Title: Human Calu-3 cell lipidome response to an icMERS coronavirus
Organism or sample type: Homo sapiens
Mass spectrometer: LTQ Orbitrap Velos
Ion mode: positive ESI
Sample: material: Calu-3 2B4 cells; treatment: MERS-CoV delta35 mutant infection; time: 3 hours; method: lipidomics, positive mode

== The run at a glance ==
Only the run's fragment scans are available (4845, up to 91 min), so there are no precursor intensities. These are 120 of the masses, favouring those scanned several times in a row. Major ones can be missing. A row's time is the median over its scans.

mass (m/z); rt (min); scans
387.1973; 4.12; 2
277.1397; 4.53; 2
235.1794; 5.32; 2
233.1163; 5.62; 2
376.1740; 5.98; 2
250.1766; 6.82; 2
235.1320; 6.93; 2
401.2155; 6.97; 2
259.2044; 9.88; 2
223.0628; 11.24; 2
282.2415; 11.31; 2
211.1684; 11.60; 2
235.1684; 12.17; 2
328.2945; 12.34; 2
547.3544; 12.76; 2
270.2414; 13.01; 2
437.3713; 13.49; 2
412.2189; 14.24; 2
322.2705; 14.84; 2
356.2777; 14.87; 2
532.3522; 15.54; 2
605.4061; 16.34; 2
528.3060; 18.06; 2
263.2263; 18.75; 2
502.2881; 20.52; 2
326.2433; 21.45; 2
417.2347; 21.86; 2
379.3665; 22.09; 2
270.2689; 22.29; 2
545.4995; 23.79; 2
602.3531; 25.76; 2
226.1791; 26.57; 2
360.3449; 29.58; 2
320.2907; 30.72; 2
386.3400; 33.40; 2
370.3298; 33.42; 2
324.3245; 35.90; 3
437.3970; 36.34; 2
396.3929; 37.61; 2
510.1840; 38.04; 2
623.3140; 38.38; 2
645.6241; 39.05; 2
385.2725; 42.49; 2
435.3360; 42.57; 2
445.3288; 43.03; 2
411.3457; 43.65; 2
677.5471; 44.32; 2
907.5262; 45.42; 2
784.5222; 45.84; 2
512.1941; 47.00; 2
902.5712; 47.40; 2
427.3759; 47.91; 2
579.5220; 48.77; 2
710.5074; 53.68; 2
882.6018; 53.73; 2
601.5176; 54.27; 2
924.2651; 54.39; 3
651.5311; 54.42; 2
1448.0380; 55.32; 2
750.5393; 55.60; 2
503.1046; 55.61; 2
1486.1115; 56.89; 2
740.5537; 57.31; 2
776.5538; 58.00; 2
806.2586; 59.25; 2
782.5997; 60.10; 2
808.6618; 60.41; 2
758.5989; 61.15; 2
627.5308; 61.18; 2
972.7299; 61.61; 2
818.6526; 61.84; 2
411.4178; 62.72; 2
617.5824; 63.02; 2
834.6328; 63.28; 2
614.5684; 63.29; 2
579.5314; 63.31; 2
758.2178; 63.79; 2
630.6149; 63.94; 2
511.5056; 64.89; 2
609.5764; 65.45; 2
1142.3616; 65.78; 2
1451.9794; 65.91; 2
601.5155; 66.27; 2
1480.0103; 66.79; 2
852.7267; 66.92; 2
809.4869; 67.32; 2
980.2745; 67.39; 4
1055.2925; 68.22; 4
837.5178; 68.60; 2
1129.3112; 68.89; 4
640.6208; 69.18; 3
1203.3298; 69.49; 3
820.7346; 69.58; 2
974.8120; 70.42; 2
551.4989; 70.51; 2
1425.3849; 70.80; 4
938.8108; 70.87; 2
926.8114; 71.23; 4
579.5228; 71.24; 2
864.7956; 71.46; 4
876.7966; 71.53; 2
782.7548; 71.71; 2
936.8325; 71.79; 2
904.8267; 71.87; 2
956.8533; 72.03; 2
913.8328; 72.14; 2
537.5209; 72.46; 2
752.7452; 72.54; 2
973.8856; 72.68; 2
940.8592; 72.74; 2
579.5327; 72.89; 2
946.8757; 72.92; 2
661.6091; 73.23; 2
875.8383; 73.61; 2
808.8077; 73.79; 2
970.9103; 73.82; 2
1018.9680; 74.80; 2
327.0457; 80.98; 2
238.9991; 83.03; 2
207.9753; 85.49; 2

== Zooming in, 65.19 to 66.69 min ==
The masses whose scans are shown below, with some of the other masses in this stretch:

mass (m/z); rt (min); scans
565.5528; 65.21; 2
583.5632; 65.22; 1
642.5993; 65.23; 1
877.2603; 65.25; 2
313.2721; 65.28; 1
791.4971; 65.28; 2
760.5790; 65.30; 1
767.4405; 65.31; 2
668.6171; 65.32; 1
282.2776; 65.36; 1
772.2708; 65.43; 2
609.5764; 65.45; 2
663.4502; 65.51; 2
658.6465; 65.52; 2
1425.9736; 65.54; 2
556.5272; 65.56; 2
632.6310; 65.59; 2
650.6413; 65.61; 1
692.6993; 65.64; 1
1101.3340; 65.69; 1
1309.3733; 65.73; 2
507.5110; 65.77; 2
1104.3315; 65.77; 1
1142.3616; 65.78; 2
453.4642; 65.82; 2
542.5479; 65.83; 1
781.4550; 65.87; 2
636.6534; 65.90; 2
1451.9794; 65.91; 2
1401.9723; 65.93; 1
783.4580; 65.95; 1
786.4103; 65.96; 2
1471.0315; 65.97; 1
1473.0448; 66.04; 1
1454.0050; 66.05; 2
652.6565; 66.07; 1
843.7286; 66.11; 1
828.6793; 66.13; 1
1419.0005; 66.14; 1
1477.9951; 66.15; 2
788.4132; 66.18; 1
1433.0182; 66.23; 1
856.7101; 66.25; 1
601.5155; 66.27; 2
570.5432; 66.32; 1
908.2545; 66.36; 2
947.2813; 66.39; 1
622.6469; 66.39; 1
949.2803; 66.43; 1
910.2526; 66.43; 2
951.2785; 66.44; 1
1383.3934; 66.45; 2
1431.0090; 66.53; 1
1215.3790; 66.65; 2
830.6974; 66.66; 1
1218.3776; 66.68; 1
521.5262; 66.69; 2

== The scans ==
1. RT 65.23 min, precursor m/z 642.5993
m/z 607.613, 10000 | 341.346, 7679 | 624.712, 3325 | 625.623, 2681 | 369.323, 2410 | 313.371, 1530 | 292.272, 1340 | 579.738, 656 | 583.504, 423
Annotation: Tentative composition C39H80NO5+.

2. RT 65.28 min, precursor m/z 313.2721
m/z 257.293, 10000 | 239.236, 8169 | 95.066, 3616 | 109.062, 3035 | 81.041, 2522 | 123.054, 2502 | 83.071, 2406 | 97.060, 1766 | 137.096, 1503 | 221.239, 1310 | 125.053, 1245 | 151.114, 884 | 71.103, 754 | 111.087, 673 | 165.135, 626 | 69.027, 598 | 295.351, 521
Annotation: Fragment formulas: 239.236 C16H31O+, 137.096 C9H13O+. Tentative composition C19H37O3+. Some main peaks are unassigned, so the spectrum may be mixed.

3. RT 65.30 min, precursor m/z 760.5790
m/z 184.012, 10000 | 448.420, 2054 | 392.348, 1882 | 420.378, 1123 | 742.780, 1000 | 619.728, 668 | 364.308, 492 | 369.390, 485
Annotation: Tentative composition C42H83NO8P+. This scan alone may not settle the call.

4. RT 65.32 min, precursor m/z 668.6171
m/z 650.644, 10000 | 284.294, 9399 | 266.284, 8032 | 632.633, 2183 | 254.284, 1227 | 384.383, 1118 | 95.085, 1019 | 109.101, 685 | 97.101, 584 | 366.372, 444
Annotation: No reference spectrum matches. No confident formula. Small ions: 109.101 C8H13+, 97.101 C7H13+, 95.085 C7H11+.

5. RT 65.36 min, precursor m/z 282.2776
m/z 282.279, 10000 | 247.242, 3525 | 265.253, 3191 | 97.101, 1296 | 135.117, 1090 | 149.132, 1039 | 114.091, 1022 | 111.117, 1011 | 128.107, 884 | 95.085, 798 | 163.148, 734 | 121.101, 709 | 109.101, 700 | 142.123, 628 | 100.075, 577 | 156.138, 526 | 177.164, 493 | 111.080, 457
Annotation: FA 18:1 amide, C18H35NO, [M+H]+ (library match). Belongs to fatty acid amide.

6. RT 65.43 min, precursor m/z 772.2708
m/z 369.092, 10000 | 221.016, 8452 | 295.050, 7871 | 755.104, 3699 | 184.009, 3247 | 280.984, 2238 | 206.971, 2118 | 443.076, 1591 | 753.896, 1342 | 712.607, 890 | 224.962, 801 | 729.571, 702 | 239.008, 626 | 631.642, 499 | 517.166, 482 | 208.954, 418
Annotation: Likely siloxane background ion. This scan alone may not settle the call.

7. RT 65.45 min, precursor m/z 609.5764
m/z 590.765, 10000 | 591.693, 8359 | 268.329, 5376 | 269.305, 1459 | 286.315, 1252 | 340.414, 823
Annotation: Likely inorganic or metal-containing ion.

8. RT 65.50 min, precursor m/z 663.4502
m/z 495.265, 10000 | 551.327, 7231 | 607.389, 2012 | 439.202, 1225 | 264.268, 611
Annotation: Likely Tris(2,4-di-tert-butylphenyl)phosphate, CC(C)(C)c1ccc(OP(=O)(Oc2ccc(C(C)(C)C)cc2C(C)(C)C)Oc2ccc(C(C)(C)C)cc2C(C)(C)C)c(C(C)(C)C)c1 or a close isomer (C42H63O4P, [M+H]+).
Candidates for C42H63O4P [M+H]+, with the chance of each: Tris(2,4-di-tert-butylphenyl)phosphate, CC(C)(C)c1ccc(OP(=O)(Oc2ccc(C(C)(C)C)cc2C(C)(C)C)Oc2ccc(C(C)(C)C)cc2C(C)(C)C)c(C(C)(C)C)c1, p=40% | tris(3,5-ditert-butylphenyl) phosphate, CC(C)(C)c1cc(OP(=O)(Oc2cc(C(C)(C)C)cc(C(C)(C)C)c2)Oc2cc(C(C)(C)C)cc(C(C)(C)C)c2)cc(C(C)(C)C)c1, p=4% | none of these, p=56%

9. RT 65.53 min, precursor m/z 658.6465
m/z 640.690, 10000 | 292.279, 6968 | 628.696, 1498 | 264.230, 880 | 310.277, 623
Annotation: Ion formula C44H84NO2+; adduct and structure open. This scan alone may not settle the call.

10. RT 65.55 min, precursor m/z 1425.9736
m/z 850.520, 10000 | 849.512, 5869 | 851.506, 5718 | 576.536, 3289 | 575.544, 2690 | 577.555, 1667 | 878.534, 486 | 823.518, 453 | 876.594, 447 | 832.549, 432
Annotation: Tentative composition C77H144NaO17P2+. This scan alone may not settle the call. Some main peaks are unassigned, so the spectrum may be mixed.

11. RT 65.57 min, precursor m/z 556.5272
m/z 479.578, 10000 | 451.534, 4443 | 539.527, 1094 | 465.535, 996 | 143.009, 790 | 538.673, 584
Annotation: Tentative composition C34H70NO4+. This scan alone may not settle the call. Some main peaks are unassigned, so the spectrum may be mixed.

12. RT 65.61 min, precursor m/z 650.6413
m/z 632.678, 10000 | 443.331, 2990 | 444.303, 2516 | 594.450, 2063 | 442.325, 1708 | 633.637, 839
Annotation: Tentative composition C42H84NO3+. This scan alone may not settle the call.

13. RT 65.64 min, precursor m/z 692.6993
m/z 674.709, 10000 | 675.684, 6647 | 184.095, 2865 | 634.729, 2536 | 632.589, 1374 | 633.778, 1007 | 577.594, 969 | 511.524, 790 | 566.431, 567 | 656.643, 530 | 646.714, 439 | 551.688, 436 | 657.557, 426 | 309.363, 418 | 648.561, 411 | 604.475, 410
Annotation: Likely inorganic or metal-containing ion.

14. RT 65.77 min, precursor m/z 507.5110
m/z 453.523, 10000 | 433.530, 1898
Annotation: Tentative composition C34H67O2+. This scan alone may not settle the call. Some main peaks are unassigned, so the spectrum may be mixed.

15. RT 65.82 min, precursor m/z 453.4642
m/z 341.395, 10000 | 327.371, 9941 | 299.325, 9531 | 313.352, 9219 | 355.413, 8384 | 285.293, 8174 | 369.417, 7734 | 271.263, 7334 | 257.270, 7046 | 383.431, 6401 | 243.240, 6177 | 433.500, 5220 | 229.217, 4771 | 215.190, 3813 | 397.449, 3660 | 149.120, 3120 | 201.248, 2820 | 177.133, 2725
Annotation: Tentative composition C30H61O2+. Some main peaks are unassigned, so the spectrum may be mixed.

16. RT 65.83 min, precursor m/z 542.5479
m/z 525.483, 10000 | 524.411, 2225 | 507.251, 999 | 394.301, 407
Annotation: Tentative composition C34H72NO3+. This scan alone may not settle the call. Some main peaks are unassigned, so the spectrum may be mixed.

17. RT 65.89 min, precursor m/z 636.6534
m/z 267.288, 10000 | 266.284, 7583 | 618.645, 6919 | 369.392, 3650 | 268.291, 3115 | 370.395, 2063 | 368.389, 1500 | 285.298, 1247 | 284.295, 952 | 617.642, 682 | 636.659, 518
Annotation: Tentative composition C42H84NO2+. The selected precursor is its M+2 isotope peak.

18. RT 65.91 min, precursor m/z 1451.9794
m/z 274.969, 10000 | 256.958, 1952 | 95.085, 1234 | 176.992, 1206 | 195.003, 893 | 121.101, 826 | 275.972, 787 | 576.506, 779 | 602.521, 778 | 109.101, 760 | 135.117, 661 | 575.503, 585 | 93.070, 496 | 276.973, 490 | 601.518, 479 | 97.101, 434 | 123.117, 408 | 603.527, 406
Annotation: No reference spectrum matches. No confident formula. Small ions: 135.117 C10H15+, 121.101 C9H13+, 109.101 C8H13+, 95.085 C7H11+.

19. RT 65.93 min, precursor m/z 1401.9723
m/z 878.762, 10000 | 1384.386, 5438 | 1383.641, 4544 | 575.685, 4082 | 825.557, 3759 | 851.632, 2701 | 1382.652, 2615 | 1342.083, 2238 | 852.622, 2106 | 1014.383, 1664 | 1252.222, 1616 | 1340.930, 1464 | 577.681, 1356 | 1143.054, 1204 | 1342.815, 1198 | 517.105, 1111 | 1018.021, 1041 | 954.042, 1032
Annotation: Tentative composition C77H143O17P2+. Another ion of the same compound would help confirm this. Some main peaks are unassigned, so the spectrum may be mixed.

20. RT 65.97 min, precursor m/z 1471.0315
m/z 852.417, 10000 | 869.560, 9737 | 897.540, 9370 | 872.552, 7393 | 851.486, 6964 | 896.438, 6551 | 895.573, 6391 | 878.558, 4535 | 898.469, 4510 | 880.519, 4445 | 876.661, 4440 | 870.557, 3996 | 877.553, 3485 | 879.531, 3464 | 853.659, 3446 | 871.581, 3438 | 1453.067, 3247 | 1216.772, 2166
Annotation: Tentative composition C81H150NO17P2+. Some main peaks are unassigned, so the spectrum may be mixed.

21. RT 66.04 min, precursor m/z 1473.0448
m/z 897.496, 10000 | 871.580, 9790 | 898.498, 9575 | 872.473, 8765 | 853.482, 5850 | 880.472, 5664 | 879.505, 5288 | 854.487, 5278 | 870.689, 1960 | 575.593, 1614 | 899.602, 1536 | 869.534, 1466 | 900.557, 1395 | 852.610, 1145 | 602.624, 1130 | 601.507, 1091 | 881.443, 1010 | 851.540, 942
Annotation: Tentative composition C81H152NO17P2+. Some main peaks are unassigned, so the spectrum may be mixed.

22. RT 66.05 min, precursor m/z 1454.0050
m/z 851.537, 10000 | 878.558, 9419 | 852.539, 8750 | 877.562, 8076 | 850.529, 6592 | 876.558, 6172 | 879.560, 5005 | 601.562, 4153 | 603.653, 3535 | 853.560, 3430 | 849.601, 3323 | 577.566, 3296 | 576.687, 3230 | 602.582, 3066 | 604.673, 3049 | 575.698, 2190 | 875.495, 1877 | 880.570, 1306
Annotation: Tentative composition C81H147O17P2+. Another ion of the same compound would help confirm this. Some main peaks are unassigned, so the spectrum may be mixed.

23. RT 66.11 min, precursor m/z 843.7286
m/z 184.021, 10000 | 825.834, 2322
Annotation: Tentative composition C49H100N2O6P+. This scan alone may not settle the call. Some main peaks are unassigned, so the spectrum may be mixed.

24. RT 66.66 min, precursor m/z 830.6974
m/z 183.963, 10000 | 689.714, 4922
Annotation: Fragment formulas: 689.714 C47H93O2+, 183.963 C2H3NO7P+. Tentatively the lipid PC O-40:1 (C48H96NO7P, [M+H]+).

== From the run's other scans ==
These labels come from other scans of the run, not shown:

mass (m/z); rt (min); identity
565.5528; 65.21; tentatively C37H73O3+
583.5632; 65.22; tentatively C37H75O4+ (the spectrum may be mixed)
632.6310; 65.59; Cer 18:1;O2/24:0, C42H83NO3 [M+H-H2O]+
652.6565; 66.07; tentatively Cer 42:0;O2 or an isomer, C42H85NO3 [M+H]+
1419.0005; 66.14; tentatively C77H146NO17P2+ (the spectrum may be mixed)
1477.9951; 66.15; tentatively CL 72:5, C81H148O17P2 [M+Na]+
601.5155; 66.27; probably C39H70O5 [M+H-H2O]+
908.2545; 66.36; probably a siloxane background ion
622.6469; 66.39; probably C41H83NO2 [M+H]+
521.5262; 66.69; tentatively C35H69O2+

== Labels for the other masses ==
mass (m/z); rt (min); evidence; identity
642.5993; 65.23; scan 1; tentatively C39H80NO5+
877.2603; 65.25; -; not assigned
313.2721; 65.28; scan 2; tentatively C19H37O3+ (the spectrum may be mixed)
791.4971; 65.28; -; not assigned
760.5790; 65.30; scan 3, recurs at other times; tentatively C42H83NO8P+ (perhaps background, or a peak's tail)
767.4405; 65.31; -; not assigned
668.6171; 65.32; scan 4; not assigned
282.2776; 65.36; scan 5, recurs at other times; putatively FA 18:1 amide, C18H35NO [M+H]+, usually a lab contaminant (perhaps background, or a peak's tail)
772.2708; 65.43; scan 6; probably a siloxane background ion
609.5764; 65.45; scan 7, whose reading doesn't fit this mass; not assigned
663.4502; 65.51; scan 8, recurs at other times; likely Tris(2,4-di-tert-butylphenyl)phosphate or an isomer, C42H63O4P [M+H]+, usually a lab contaminant (perhaps background, or a peak's tail)
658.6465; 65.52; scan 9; probably C44H84NO2+
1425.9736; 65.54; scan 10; tentatively C77H144NaO17P2+ (the spectrum may be mixed)
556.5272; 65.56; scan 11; tentatively C34H70NO4+ (the spectrum may be mixed)
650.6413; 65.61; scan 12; tentatively C42H84NO3+
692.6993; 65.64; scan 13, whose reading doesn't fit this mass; not assigned
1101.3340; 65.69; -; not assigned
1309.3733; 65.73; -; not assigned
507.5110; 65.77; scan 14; tentatively C34H67O2+ (the spectrum may be mixed)
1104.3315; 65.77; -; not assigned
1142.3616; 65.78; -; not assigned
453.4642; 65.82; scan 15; tentatively C30H61O2+ (the spectrum may be mixed)
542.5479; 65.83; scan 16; tentatively C34H72NO3+ (the spectrum may be mixed)
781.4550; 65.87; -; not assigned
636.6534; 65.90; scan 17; perhaps an isotope peak of C42H84NO2+
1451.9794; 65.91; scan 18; not assigned
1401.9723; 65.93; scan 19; tentatively C77H143O17P2+ (the spectrum may be mixed)
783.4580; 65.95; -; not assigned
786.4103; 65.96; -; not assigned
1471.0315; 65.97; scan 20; tentatively C81H150NO17P2+ (the spectrum may be mixed)
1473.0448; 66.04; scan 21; tentatively C81H152NO17P2+ (the spectrum may be mixed)
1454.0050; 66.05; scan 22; tentatively C81H147O17P2+ (the spectrum may be mixed)
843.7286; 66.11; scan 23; tentatively C49H100N2O6P+ (the spectrum may be mixed)
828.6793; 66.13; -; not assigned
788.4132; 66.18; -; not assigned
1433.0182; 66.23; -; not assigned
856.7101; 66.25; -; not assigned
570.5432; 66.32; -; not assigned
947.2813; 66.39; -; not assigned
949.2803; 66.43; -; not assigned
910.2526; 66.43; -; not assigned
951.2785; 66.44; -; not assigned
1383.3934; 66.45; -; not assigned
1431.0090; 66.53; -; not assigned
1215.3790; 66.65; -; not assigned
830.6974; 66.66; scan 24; tentatively PC O-40:1, C48H96NO7P [M+H]+
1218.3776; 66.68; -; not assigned